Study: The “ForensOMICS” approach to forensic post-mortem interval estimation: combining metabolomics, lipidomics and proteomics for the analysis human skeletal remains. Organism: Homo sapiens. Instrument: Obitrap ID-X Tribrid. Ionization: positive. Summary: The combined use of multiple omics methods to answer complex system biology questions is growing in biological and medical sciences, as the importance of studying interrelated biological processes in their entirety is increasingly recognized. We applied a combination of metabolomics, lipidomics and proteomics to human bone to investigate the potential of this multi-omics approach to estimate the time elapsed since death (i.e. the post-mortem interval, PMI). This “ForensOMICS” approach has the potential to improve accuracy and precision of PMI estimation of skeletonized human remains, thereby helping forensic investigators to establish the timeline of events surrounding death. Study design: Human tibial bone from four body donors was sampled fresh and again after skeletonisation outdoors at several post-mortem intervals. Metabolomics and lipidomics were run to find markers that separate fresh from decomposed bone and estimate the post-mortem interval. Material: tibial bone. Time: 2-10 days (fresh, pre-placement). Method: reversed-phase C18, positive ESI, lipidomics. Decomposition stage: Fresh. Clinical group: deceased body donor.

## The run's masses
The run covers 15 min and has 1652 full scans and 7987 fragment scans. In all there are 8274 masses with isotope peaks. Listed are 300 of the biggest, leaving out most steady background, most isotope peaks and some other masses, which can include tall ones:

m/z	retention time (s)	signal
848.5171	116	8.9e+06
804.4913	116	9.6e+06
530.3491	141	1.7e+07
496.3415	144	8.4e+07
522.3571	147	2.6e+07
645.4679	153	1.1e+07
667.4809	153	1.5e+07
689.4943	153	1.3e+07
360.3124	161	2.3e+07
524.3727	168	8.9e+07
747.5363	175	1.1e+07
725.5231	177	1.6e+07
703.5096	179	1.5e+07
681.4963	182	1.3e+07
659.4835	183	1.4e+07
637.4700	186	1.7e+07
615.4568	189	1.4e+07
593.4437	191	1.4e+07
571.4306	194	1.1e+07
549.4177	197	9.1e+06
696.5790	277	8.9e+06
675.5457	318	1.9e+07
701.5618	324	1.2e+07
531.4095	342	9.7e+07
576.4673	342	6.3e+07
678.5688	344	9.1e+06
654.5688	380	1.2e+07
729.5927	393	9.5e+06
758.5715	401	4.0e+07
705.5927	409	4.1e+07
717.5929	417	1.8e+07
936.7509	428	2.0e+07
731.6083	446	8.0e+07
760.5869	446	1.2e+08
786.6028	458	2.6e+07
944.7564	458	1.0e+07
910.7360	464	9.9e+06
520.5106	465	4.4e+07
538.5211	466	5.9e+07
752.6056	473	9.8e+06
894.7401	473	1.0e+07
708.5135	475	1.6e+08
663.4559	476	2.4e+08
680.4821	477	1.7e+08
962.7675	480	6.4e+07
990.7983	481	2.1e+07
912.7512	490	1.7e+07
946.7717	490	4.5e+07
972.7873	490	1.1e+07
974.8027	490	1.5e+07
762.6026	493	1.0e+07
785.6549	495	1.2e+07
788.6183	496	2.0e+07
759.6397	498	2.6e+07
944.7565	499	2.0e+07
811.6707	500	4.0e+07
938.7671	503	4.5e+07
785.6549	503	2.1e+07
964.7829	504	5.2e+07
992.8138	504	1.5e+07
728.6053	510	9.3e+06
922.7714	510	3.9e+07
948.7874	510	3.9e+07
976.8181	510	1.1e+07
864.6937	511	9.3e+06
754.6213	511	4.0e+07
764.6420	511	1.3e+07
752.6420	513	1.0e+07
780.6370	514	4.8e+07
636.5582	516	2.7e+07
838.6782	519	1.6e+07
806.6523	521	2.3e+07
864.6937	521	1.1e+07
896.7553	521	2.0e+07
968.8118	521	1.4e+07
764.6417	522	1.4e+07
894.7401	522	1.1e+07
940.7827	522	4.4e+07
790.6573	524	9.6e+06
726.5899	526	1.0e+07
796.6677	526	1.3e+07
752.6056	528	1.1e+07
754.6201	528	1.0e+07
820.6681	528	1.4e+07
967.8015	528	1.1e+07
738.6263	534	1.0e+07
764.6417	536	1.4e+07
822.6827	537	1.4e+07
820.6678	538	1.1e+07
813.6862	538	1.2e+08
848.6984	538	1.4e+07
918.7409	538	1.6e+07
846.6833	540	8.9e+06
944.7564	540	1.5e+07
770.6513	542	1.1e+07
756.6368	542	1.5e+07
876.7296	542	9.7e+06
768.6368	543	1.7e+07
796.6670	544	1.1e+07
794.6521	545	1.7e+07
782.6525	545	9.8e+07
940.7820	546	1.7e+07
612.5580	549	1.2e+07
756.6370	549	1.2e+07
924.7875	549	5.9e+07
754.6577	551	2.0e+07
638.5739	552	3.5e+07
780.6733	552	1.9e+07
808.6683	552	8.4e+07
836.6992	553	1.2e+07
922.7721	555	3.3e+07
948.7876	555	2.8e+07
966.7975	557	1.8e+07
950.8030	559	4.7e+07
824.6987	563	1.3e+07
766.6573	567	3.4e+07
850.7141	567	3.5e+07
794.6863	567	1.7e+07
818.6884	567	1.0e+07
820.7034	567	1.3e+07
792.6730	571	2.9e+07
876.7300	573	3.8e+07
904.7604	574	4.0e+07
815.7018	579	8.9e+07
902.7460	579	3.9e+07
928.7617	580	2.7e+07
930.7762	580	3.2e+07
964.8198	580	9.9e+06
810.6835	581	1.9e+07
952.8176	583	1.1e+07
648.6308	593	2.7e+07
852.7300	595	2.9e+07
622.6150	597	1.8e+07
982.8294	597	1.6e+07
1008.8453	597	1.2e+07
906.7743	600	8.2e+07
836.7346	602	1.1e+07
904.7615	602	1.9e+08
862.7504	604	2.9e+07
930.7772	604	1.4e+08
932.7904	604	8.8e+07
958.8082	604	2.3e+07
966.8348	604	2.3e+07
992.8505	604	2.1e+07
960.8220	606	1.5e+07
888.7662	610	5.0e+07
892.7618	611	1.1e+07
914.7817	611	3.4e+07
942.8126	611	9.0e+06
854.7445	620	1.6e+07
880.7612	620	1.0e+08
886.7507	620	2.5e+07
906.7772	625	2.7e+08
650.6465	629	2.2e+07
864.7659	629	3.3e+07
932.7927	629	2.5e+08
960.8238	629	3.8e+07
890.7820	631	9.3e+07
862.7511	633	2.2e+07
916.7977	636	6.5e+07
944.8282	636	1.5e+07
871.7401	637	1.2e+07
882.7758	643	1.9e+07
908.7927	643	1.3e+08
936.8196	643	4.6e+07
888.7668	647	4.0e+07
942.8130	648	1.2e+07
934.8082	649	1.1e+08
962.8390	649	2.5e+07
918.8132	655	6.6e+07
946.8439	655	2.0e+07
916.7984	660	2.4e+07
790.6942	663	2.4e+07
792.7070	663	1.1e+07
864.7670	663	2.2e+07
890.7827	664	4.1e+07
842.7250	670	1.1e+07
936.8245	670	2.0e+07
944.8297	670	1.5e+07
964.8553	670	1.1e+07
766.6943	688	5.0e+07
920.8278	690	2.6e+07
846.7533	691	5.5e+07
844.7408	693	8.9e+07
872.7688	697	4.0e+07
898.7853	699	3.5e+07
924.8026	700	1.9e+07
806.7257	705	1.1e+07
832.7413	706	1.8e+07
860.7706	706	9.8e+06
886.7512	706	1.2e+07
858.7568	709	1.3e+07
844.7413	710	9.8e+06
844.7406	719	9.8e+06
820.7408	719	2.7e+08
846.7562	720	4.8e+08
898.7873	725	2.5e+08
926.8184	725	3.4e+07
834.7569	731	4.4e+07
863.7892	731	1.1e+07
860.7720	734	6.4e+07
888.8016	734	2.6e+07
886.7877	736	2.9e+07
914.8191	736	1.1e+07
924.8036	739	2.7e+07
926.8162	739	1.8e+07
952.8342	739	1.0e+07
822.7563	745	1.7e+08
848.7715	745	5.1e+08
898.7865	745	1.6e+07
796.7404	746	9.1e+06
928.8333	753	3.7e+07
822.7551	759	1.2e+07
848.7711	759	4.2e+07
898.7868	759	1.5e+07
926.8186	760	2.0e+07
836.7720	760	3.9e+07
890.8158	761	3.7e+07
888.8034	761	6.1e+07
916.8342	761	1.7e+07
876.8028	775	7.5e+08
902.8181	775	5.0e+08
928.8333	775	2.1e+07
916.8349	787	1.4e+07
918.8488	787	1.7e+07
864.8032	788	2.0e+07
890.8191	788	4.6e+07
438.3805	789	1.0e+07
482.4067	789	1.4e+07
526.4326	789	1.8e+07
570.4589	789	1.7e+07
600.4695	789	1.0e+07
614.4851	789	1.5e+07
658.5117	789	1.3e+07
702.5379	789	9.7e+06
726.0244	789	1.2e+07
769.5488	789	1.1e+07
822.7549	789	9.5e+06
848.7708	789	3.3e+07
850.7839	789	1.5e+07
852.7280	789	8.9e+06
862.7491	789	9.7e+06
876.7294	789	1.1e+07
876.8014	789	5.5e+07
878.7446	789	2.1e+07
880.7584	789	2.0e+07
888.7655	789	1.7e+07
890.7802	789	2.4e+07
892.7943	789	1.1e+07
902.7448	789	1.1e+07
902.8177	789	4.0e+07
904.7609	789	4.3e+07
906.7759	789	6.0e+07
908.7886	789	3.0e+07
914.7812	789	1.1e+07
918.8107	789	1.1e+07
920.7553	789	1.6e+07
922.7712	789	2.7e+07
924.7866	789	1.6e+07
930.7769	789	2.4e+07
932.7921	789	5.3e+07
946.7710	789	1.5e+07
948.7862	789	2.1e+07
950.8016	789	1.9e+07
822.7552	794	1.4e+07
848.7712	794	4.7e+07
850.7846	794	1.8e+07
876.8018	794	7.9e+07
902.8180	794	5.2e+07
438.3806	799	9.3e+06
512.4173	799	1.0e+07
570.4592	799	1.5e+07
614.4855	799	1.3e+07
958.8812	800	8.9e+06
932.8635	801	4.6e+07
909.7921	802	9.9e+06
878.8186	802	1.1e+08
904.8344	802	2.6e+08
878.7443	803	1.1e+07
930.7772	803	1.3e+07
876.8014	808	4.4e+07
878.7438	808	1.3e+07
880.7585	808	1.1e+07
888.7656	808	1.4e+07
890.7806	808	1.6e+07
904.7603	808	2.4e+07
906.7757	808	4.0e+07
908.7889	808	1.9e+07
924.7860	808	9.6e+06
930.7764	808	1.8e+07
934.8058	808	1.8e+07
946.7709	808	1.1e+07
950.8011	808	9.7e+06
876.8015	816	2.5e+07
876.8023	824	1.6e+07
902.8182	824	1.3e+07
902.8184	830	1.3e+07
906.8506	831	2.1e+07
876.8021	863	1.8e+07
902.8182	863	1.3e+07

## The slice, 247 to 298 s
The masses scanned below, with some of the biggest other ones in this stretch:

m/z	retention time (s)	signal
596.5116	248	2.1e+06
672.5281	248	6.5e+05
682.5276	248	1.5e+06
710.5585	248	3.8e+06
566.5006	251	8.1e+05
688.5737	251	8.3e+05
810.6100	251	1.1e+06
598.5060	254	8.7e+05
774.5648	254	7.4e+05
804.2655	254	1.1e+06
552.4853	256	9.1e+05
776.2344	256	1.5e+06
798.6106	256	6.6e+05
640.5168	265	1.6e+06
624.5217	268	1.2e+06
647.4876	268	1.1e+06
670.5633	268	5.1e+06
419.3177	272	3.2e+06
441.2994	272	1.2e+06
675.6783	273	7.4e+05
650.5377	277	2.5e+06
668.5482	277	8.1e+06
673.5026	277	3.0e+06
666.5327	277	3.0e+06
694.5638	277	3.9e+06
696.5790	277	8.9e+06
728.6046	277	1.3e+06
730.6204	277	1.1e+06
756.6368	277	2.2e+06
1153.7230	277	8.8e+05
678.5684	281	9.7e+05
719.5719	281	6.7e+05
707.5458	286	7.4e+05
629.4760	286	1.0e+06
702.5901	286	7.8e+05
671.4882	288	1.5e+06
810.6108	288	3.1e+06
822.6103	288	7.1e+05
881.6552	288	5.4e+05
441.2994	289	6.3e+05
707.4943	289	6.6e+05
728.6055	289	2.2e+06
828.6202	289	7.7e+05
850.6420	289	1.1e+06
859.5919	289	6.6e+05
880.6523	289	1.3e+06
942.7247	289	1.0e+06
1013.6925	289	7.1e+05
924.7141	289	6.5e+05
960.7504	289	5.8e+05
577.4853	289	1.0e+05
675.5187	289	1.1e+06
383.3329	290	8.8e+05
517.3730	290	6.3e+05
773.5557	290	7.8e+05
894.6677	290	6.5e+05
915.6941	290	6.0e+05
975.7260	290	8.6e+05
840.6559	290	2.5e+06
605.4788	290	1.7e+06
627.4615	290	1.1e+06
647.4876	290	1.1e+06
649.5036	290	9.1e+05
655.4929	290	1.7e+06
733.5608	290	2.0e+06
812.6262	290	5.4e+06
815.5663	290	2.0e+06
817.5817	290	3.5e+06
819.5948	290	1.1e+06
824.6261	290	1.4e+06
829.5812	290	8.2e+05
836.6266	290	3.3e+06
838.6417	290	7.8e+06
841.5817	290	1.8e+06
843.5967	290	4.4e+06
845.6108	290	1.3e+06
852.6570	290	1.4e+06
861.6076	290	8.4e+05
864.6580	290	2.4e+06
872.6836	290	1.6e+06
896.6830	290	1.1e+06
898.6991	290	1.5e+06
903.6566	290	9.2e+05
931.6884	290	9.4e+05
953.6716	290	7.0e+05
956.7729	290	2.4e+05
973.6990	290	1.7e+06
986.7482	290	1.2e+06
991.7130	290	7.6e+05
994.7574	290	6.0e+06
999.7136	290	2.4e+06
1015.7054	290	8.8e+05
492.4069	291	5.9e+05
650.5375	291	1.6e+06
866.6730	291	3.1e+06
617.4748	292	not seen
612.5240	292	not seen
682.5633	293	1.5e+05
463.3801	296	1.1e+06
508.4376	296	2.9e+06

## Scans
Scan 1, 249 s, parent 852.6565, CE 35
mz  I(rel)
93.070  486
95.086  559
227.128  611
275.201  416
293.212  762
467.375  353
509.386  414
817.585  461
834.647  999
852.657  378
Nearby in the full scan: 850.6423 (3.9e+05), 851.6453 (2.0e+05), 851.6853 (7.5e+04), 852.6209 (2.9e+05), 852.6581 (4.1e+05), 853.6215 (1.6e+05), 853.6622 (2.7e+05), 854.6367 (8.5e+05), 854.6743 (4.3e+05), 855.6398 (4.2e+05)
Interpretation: Best ion formula, uncertain: C49H90NO10+.
Fragment ions: 852.657 C49H90NO10+ (precursor); 834.647 C49H88NO9+; 509.386 C30H53O6+; 293.212 C18H29O3+; 275.201 C18H27O2+; 227.128 C12H19O4+; 95.086 C7H11+; 93.070 C7H9+

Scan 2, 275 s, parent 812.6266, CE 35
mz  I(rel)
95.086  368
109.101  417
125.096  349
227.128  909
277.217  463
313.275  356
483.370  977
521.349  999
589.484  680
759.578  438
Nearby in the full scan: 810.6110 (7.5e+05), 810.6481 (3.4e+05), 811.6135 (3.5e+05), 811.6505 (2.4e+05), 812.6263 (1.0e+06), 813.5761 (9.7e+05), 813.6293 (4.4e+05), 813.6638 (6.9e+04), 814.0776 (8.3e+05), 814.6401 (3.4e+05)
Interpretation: Best ion formula, uncertain: C46H86NO10+.
Fragment ions: 759.578 C46H79O8+; 589.484 C37H65O5+; 483.370 C28H51O6+; 313.275 C19H37O3+; 277.217 C18H29O2+; 227.128 C12H19O4+; 125.096 C8H13O+; 109.101 C8H13+; 95.086 C7H11+

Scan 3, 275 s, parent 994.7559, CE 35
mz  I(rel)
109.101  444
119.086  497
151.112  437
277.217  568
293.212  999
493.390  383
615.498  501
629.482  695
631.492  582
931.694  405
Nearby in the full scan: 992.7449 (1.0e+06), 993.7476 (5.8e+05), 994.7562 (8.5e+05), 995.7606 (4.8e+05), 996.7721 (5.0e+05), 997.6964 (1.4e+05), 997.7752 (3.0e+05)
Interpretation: By mass alone: 151.112 C10H15O+, 119.086 C9H11+, 109.101 C8H13+.

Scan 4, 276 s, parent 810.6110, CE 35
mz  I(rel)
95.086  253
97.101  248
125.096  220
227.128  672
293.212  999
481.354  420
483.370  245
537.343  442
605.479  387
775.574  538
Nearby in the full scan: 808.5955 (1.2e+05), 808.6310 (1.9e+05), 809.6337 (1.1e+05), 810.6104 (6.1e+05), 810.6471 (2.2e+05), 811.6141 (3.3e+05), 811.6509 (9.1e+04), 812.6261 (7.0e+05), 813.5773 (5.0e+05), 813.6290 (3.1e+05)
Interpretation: Mass differences fit H2O + NH3 to 775.574. By mass alone: 125.096 C8H13O+, 97.101 C7H13+, 95.086 C7H11+.

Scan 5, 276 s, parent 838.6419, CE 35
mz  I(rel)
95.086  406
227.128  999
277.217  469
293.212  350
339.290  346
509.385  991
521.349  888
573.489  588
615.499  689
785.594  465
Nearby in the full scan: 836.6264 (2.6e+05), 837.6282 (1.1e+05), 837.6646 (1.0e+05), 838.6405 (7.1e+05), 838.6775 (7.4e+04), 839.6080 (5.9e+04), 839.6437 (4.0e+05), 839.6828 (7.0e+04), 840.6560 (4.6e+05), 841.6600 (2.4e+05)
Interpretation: By mass alone: 95.086 C7H11+.

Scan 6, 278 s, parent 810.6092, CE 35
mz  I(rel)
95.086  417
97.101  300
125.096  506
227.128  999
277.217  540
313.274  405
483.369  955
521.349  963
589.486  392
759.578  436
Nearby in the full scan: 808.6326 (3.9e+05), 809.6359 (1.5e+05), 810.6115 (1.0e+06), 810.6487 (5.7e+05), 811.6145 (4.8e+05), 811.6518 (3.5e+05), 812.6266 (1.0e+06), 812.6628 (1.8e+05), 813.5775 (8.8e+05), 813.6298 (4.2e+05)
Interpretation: By mass alone: 125.096 C8H13O+, 97.101 C7H13+, 95.086 C7H11+.

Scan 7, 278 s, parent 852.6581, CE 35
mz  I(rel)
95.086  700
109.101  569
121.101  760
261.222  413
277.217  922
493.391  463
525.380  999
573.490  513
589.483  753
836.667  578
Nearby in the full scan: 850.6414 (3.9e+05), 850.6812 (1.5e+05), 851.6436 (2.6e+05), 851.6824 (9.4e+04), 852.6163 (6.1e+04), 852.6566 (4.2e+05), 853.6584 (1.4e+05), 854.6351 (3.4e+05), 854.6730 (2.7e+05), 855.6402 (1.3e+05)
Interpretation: By mass alone: 109.101 C8H13+, 95.086 C7H11+.

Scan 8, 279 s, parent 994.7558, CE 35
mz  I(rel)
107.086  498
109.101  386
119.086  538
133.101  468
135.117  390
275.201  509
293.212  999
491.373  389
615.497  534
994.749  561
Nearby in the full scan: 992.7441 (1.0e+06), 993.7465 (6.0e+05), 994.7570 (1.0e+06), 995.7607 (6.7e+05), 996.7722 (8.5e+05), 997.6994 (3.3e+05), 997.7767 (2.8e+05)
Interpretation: By mass alone: 133.101 C10H13+, 119.086 C9H11+, 109.101 C8H13+, 107.086 C8H11+.

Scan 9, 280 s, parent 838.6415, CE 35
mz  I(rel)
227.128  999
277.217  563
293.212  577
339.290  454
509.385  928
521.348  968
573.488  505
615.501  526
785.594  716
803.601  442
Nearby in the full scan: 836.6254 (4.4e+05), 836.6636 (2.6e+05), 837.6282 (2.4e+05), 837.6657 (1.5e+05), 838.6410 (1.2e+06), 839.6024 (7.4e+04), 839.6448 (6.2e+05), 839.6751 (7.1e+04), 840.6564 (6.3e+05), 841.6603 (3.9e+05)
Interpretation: Mass differences fit H2O + NH3 to 803.601.

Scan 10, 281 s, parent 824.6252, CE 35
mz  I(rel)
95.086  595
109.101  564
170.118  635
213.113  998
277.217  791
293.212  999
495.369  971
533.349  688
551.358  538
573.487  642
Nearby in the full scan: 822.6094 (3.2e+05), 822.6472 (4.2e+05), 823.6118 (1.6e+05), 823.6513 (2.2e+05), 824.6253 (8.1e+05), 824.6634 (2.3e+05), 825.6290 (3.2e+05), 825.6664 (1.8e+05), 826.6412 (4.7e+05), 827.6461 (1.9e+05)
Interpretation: By mass alone: 170.118 C9H16NO2+, 109.101 C8H13+, 95.086 C7H11+.

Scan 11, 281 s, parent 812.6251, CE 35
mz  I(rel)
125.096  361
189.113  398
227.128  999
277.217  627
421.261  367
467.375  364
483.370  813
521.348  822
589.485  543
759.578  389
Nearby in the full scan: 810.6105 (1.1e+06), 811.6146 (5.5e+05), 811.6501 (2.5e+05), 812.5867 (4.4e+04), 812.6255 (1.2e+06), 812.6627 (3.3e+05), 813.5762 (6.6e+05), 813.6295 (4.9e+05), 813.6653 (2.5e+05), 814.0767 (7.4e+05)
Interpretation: Best ion formula, uncertain: C46H86NO10+.
Fragment ions: 759.578 C46H79O8+; 589.485 C37H65O5+; 483.370 C28H51O6+; 467.375 C28H51O5+; 421.261 C27H35NO3+•; 277.217 C18H29O2+; 227.128 C12H19O4+; 189.113 C9H17O4+; 125.096 C8H13O+

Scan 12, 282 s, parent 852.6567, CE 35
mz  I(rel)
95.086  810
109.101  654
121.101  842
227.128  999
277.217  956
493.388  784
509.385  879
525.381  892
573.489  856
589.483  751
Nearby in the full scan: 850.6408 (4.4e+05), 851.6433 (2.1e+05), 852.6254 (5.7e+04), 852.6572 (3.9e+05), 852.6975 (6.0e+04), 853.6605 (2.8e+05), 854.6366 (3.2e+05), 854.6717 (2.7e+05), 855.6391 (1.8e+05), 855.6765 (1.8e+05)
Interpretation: By mass alone: 109.101 C8H13+, 95.086 C7H11+.

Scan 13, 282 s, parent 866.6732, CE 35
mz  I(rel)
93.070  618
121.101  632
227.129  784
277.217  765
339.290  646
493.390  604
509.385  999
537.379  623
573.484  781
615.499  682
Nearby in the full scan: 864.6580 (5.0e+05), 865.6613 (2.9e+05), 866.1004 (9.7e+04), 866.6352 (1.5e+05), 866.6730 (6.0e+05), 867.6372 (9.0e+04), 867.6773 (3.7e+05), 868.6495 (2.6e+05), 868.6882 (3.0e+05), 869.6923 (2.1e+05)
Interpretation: By mass alone: 93.070 C7H9+.

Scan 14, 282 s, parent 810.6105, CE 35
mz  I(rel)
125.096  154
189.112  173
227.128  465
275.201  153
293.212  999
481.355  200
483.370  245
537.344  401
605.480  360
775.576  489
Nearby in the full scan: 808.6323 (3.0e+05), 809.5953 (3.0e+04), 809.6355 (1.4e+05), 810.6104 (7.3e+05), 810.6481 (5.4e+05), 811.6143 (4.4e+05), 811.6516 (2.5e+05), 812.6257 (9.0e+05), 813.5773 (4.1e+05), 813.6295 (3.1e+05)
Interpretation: By mass alone: 125.096 C8H13O+.

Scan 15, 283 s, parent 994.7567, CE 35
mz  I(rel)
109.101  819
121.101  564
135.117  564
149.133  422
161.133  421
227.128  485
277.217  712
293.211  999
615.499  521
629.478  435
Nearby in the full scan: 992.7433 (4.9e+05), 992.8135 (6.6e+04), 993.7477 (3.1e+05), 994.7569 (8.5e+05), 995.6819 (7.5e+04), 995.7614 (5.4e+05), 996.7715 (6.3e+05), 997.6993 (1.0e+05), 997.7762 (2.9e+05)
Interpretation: By mass alone: 161.133 C12H17+, 149.133 C11H17+, 109.101 C8H13+.

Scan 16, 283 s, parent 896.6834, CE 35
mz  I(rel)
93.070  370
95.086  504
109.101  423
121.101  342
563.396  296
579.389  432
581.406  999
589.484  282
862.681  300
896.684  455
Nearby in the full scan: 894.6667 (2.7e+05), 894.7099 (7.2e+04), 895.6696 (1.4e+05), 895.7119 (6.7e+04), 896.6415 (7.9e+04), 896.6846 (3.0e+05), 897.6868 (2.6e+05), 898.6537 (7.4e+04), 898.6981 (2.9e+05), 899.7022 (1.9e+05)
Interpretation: Best ion formula, uncertain: C51H94NO11+.
Fragment ions: 896.684 C51H94NO11+ (precursor); 589.484 C37H65O5+; 581.406 C33H57O8+; 579.389 C33H55O8+; 563.396 C33H55O7+; 109.101 C8H13+; 95.086 C7H11+; 93.070 C7H9+

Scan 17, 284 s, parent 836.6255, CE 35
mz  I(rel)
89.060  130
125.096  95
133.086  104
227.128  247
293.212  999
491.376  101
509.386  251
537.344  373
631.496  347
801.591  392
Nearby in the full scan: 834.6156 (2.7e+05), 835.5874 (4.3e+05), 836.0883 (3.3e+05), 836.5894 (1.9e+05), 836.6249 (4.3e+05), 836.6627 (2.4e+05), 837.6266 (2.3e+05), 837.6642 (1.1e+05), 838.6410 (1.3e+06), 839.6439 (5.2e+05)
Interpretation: By mass alone: 133.086 C6H13O3+, 125.096 C8H13O+, 89.060 C4H9O2+. The spectrum may be mixed.

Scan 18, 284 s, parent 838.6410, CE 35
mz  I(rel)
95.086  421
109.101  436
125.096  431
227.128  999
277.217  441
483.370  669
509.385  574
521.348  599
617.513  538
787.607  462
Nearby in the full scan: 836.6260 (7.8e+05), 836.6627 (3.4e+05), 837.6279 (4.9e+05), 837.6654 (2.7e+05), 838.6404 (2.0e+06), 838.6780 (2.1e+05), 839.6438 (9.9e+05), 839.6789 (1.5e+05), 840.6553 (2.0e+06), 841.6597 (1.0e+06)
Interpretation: By mass alone: 125.096 C8H13O+, 109.101 C8H13+, 95.086 C7H11+.

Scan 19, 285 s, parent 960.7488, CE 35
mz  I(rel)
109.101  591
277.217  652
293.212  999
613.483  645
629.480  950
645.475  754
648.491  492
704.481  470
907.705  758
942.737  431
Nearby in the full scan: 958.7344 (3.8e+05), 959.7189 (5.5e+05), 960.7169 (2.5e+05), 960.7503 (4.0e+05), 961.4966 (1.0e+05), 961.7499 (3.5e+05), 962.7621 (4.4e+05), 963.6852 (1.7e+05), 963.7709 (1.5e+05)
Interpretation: Mass differences fit H2O to 942.737. By mass alone: 109.101 C8H13+.

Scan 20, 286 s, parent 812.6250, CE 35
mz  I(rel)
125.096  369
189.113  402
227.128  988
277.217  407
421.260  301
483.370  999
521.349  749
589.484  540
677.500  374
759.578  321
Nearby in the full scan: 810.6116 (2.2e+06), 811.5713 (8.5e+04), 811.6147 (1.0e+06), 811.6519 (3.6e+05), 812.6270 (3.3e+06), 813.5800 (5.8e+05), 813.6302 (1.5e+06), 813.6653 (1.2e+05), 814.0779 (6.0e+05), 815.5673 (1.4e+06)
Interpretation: Likely formula C46H82O10 ([M+NH4]+, ion C46H86NO10+).
Fragment ions: 759.578 C46H79O8+; 589.484 C37H65O5+; 483.370 C28H51O6+; 421.260 C24H37O6+; 277.217 C18H29O2+; 227.128 C12H19O4+; 189.113 C9H17O4+; 125.096 C8H13O+

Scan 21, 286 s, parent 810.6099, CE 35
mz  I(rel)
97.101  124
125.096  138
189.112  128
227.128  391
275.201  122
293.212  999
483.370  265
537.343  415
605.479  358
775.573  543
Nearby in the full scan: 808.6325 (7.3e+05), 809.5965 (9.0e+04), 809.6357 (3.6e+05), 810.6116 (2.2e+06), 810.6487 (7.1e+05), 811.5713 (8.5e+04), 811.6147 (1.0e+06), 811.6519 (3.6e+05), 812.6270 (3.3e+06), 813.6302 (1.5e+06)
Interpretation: Mass differences fit H2O + NH3 to 775.573. By mass alone: 125.096 C8H13O+, 97.101 C7H13+.

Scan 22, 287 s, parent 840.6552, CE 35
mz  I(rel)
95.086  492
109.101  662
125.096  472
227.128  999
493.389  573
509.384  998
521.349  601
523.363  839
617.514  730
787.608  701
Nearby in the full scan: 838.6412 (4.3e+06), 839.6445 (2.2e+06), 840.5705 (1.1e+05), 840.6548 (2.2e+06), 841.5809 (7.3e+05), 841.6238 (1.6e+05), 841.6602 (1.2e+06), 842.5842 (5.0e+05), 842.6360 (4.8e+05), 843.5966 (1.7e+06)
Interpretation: By mass alone: 125.096 C8H13O+, 109.101 C8H13+, 95.086 C7H11+.

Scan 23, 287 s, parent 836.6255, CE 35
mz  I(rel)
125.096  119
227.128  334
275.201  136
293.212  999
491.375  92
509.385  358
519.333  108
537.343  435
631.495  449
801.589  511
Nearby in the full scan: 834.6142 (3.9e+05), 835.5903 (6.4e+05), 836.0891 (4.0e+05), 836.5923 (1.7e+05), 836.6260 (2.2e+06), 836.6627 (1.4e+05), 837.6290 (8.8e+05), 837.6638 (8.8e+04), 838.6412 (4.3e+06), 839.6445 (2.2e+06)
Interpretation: Mass differences fit H2O + NH3 to 801.589. By mass alone: 125.096 C8H13O+.

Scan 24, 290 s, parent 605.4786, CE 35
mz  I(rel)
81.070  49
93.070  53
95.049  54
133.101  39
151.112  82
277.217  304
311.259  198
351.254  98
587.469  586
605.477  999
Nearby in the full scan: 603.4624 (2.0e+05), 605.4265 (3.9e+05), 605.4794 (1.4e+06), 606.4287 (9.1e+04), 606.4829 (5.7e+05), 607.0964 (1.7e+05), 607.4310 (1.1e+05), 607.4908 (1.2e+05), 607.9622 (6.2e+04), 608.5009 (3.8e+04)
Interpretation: Ion formula C37H65O6+; adduct and structure open.
Fragment ions: 605.477 C37H65O6+ (precursor); 587.469 C37H63O5+; 351.254 C21H35O4+; 311.259 C19H35O3+; 277.217 C18H29O2+; 151.112 C10H15O+; 133.101 C10H13+; 95.049 C6H7O+; 93.070 C7H9+; 81.070 C6H9+

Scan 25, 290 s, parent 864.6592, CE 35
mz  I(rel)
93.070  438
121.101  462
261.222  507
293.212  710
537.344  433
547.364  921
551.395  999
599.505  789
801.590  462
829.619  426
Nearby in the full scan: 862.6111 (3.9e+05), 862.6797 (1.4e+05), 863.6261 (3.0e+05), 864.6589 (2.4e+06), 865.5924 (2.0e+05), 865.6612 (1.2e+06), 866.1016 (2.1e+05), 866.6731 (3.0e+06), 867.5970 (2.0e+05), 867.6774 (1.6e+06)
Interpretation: Mass differences fit H2O + NH3 to 829.619. By mass alone: 93.070 C7H9+.

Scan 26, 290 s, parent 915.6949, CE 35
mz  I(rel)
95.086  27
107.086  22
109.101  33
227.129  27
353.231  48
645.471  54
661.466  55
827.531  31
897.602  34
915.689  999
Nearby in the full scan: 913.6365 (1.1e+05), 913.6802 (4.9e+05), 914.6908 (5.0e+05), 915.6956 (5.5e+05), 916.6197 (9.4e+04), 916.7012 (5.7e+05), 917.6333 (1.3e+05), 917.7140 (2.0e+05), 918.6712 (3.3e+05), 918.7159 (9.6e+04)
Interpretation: By mass alone: 109.101 C8H13+, 107.086 C8H11+, 95.086 C7H11+.

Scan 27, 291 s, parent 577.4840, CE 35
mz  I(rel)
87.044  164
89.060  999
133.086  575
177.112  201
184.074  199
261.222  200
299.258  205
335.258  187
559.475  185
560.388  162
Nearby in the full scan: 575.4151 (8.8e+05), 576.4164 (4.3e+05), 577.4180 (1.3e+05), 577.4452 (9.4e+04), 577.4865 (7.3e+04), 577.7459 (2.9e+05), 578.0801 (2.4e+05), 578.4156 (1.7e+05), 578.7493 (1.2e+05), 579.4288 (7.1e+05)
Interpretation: Best ion formula, uncertain: C36H65O5+. The spectrum may be mixed.
Fragment ions: 559.475 C36H63O4+; 335.258 C21H35O3+; 299.258 C18H35O3+; 261.222 C18H29O+; 87.044 C4H7O2+

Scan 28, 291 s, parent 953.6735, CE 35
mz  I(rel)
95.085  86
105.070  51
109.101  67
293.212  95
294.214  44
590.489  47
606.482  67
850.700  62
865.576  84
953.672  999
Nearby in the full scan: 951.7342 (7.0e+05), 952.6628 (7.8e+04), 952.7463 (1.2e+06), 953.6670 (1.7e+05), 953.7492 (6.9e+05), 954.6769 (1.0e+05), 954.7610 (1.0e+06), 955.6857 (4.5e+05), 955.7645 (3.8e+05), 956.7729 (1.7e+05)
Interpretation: By mass alone: 109.101 C8H13+, 105.070 C8H9+, 95.085 C7H11+. The spectrum may be mixed.

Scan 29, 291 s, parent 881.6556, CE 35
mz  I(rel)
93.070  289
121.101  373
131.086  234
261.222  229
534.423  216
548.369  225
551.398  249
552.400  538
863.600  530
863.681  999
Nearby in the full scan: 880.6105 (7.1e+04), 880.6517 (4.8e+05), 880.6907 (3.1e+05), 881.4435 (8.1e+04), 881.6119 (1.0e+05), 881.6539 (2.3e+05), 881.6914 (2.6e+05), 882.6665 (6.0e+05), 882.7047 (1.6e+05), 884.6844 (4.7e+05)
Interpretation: By mass alone: 131.086 C10H11+, 93.070 C7H9+. The spectrum may be mixed.

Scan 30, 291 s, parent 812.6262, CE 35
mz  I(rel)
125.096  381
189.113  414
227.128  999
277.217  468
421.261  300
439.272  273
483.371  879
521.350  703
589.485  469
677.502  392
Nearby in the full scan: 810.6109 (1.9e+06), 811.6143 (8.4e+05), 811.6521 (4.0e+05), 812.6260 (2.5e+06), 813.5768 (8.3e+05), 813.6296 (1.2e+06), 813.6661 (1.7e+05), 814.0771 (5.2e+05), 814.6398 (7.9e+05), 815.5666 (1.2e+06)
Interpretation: Best ion formula, uncertain: C46H86NO10+.
Fragment ions: 589.485 C37H65O5+; 439.272 C27H37NO4+•; 421.261 C27H35NO3+•; 277.217 C18H29O2+; 227.128 C12H19O4+; 189.113 C9H17O4+; 125.096 C8H13O+

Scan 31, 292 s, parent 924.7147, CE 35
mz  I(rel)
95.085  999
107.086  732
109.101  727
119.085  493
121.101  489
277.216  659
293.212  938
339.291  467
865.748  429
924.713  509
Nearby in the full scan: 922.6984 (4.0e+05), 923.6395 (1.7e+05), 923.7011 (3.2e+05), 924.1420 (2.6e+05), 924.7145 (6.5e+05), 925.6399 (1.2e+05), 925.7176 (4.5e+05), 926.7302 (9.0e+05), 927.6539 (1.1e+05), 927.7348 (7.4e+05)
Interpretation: By mass alone: 119.085 C9H11+, 109.101 C8H13+, 107.086 C8H11+, 95.085 C7H11+.

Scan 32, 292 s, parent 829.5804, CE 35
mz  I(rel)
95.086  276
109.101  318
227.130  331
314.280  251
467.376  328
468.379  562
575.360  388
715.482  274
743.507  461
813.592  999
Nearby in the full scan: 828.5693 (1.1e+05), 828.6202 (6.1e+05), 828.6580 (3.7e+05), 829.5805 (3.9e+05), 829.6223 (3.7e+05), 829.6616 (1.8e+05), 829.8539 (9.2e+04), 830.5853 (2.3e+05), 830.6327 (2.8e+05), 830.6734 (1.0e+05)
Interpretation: By mass alone: 109.101 C8H13+, 95.086 C7H11+. The spectrum may be mixed.

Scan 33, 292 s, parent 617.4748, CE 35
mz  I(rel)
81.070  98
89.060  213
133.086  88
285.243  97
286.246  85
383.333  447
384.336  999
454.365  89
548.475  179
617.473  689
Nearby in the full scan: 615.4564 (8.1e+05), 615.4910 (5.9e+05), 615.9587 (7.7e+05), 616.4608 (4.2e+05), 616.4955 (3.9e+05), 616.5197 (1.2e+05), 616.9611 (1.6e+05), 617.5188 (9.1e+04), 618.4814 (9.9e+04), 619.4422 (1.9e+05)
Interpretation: Likely formula C36H66O6 ([M+Na]+, ion C36H66NaO6+). A better scan would help confirm this.
Fragment ions: 617.473 C36H66NaO6+ (precursor); 285.243 C17H33O3+; 81.070 C6H9+

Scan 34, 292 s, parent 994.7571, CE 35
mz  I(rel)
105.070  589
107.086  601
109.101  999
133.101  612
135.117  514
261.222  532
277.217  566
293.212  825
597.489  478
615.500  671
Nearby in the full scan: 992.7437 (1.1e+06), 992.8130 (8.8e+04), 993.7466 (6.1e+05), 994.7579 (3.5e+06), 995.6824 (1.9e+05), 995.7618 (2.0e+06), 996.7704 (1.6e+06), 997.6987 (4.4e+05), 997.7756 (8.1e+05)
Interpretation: By mass alone: 133.101 C10H13+, 109.101 C8H13+, 107.086 C8H11+, 105.070 C8H9+.

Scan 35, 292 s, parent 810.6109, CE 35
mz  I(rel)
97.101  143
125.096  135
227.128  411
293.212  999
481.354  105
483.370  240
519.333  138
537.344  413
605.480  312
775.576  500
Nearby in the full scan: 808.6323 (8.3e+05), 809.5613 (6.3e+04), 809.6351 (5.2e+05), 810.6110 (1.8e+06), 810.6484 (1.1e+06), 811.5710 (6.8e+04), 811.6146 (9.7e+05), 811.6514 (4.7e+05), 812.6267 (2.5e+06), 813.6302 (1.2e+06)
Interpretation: By mass alone: 125.096 C8H13O+, 97.101 C7H13+.

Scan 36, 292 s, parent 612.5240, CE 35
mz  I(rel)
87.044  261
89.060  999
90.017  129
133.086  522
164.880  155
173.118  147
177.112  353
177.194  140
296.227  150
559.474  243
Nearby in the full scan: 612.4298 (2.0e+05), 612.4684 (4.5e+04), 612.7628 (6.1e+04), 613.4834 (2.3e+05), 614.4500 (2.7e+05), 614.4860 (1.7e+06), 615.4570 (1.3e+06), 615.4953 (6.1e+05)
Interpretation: Best ion formula, uncertain: C36H70NO6+. A better scan would help confirm this.
Fragment ions: 559.474 C36H63O4+; 173.118 C9H17O3+; 87.044 C4H7O2+

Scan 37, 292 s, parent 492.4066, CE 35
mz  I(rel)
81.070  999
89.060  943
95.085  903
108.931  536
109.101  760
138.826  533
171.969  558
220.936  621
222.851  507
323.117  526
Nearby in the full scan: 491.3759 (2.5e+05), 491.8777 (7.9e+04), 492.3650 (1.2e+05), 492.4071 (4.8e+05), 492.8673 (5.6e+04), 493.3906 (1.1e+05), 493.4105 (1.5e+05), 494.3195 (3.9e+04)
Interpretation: Best ion formula, uncertain: C30H54NO4+. The call may need more than this one scan. Much of the strong signal is not assigned to this ion.

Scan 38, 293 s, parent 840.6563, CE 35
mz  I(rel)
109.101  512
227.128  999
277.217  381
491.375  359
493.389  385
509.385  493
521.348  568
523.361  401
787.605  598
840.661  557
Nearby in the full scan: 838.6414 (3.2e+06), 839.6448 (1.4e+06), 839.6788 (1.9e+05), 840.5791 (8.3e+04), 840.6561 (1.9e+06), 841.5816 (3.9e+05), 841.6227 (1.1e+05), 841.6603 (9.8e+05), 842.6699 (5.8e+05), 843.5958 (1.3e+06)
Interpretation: By mass alone: 109.101 C8H13+.

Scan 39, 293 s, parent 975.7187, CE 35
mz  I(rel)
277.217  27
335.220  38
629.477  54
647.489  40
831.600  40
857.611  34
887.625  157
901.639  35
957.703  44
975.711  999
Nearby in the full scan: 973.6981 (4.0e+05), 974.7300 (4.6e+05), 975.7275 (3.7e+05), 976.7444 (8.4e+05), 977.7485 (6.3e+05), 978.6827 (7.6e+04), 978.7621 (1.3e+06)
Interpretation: Mass differences fit H2O to 957.703.

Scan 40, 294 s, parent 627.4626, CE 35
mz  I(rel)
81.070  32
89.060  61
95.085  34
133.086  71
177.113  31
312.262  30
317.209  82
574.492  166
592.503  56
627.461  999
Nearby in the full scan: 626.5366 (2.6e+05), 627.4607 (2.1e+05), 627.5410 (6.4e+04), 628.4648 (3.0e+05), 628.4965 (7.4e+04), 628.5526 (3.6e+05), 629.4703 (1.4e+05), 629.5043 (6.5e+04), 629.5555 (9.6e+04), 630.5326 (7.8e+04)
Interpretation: By mass alone: 133.086 C6H13O3+, 95.085 C7H11+, 89.060 C4H9O2+, 81.070 C6H9+. Commonly read as 133.086 (polyethylene glycol unit), 89.060 (polyethylene glycol unit), though other structures fit.

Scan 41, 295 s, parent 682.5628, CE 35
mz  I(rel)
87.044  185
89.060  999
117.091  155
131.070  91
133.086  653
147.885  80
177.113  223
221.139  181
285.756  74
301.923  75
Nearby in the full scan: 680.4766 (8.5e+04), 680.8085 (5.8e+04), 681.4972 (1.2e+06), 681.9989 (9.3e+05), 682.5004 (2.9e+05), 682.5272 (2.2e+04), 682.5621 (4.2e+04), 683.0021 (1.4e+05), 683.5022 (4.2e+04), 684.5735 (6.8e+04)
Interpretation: By mass alone: 133.086 C6H13O3+, 131.070 C6H11O3+, 117.091 C6H13O2+, 89.060 C4H9O2+, 87.044 C4H7O2+. Commonly read as 133.086 (polyethylene glycol unit), 89.060 (polyethylene glycol unit), though other structures fit. The spectrum may be mixed.

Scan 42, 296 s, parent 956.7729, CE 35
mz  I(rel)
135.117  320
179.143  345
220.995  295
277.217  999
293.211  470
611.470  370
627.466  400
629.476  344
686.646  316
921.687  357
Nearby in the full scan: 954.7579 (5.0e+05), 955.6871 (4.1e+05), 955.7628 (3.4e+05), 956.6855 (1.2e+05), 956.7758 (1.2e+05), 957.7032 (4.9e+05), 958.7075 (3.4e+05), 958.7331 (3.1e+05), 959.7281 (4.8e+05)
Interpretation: Best ion formula, uncertain: C62H102NO6+. The spectrum may be mixed.
Fragment ions: 686.646 C45H84NO3+; 629.476 C39H65O6+; 627.466 C42H61NO3+•; 293.211 C18H29O3+; 277.217 C18H29O2+; 179.143 C12H19O+

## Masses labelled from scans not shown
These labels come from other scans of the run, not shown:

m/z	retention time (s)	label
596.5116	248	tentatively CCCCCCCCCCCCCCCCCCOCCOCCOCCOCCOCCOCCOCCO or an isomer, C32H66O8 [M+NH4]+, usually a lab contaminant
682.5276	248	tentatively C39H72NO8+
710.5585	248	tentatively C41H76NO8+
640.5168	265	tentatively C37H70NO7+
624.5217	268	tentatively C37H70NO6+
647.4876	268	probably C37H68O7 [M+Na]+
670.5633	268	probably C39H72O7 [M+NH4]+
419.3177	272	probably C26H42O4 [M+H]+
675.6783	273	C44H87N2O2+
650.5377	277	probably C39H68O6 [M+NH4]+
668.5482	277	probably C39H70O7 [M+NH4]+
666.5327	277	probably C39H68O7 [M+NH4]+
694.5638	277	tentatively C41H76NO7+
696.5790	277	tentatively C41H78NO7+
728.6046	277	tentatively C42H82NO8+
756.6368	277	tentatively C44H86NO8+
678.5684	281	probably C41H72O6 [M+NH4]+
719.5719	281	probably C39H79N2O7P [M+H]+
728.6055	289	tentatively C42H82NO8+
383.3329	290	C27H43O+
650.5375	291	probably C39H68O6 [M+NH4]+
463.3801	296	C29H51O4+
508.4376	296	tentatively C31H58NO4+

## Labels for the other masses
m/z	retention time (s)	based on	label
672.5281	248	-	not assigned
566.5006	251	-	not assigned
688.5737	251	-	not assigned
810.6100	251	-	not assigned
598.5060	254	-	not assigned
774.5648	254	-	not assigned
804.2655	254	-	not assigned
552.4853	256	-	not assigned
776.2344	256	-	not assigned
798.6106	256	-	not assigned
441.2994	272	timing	probably [M+Na]+ of the molecule that gives 419.3177 (C26H42O4)
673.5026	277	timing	probably [M+Na]+ of the molecule that gives 668.5482 (C39H70O7)
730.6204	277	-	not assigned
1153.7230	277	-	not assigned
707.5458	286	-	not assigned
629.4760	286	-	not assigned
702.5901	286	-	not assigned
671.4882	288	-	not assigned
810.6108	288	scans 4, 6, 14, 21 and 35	not assigned
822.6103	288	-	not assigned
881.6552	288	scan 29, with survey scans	probably an isotope peak of 880.6523
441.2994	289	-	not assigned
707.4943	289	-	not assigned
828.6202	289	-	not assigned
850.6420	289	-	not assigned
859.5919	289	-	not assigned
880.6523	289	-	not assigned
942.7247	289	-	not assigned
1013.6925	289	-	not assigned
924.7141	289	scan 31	not assigned
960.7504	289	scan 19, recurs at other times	not assigned (perhaps background, or a peak's tail)
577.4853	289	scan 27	tentatively C36H65O5+ (the spectrum may be mixed)
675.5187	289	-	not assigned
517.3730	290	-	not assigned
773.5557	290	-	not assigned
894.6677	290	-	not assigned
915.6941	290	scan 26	not assigned
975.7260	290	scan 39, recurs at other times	not assigned (perhaps background, or a peak's tail)
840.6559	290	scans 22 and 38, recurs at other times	not assigned (perhaps background, or a peak's tail)
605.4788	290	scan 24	C37H65O6+
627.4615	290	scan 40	not assigned
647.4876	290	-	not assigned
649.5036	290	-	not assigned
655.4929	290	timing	probably [M+Na]+ of the molecule that gives 650.5375 (C39H68O6)
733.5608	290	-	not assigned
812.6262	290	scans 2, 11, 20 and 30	probably C46H82O10 [M+NH4]+
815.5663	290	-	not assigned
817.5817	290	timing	probably [M+Na]+ of the molecule that gives 812.6262 (C46H82O10)
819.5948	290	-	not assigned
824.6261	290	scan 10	not assigned
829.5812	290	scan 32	not assigned
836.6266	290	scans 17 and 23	not assigned
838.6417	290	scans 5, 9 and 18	not assigned
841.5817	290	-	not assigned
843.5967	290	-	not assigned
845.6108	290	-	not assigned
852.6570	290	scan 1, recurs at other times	tentatively C49H90NO10+ (perhaps background, or a peak's tail)
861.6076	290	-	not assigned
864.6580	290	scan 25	not assigned
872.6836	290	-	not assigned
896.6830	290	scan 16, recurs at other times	tentatively C51H94NO11+ (perhaps background, or a peak's tail)
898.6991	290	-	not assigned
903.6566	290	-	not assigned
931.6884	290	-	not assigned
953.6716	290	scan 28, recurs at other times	not assigned (perhaps background, or a peak's tail)
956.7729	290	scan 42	tentatively C62H102NO6+ (the spectrum may be mixed)
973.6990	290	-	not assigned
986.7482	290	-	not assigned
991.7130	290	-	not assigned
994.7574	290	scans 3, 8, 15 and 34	not assigned
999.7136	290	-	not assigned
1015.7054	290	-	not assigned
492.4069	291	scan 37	tentatively C30H54NO4+ (the spectrum may be mixed)
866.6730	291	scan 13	not assigned
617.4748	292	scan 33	probably C36H66O6 [M+Na]+ (not in the survey scan, so doubtful)
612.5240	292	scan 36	tentatively C36H70NO6+ (not in the survey scan, so doubtful)
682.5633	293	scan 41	not assigned

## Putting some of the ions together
- At 272 s, 2 masses probably come from one molecule, C26H42O4: 419.3177 [M+H]+ and 441.2994 [M+Na]+.
- At 277 s, 2 masses probably come from one molecule, C39H70O7: 668.5482 [M+NH4]+ and 673.5026 [M+Na]+.
- At 290 s, 2 masses probably come from one molecule, C46H82O10: 812.6262 [M+NH4]+ and 817.5817 [M+Na]+.
- At 291 s, 2 masses probably come from one molecule, C39H68O6: 650.5375 [M+NH4]+ and 655.4929 [M+Na]+.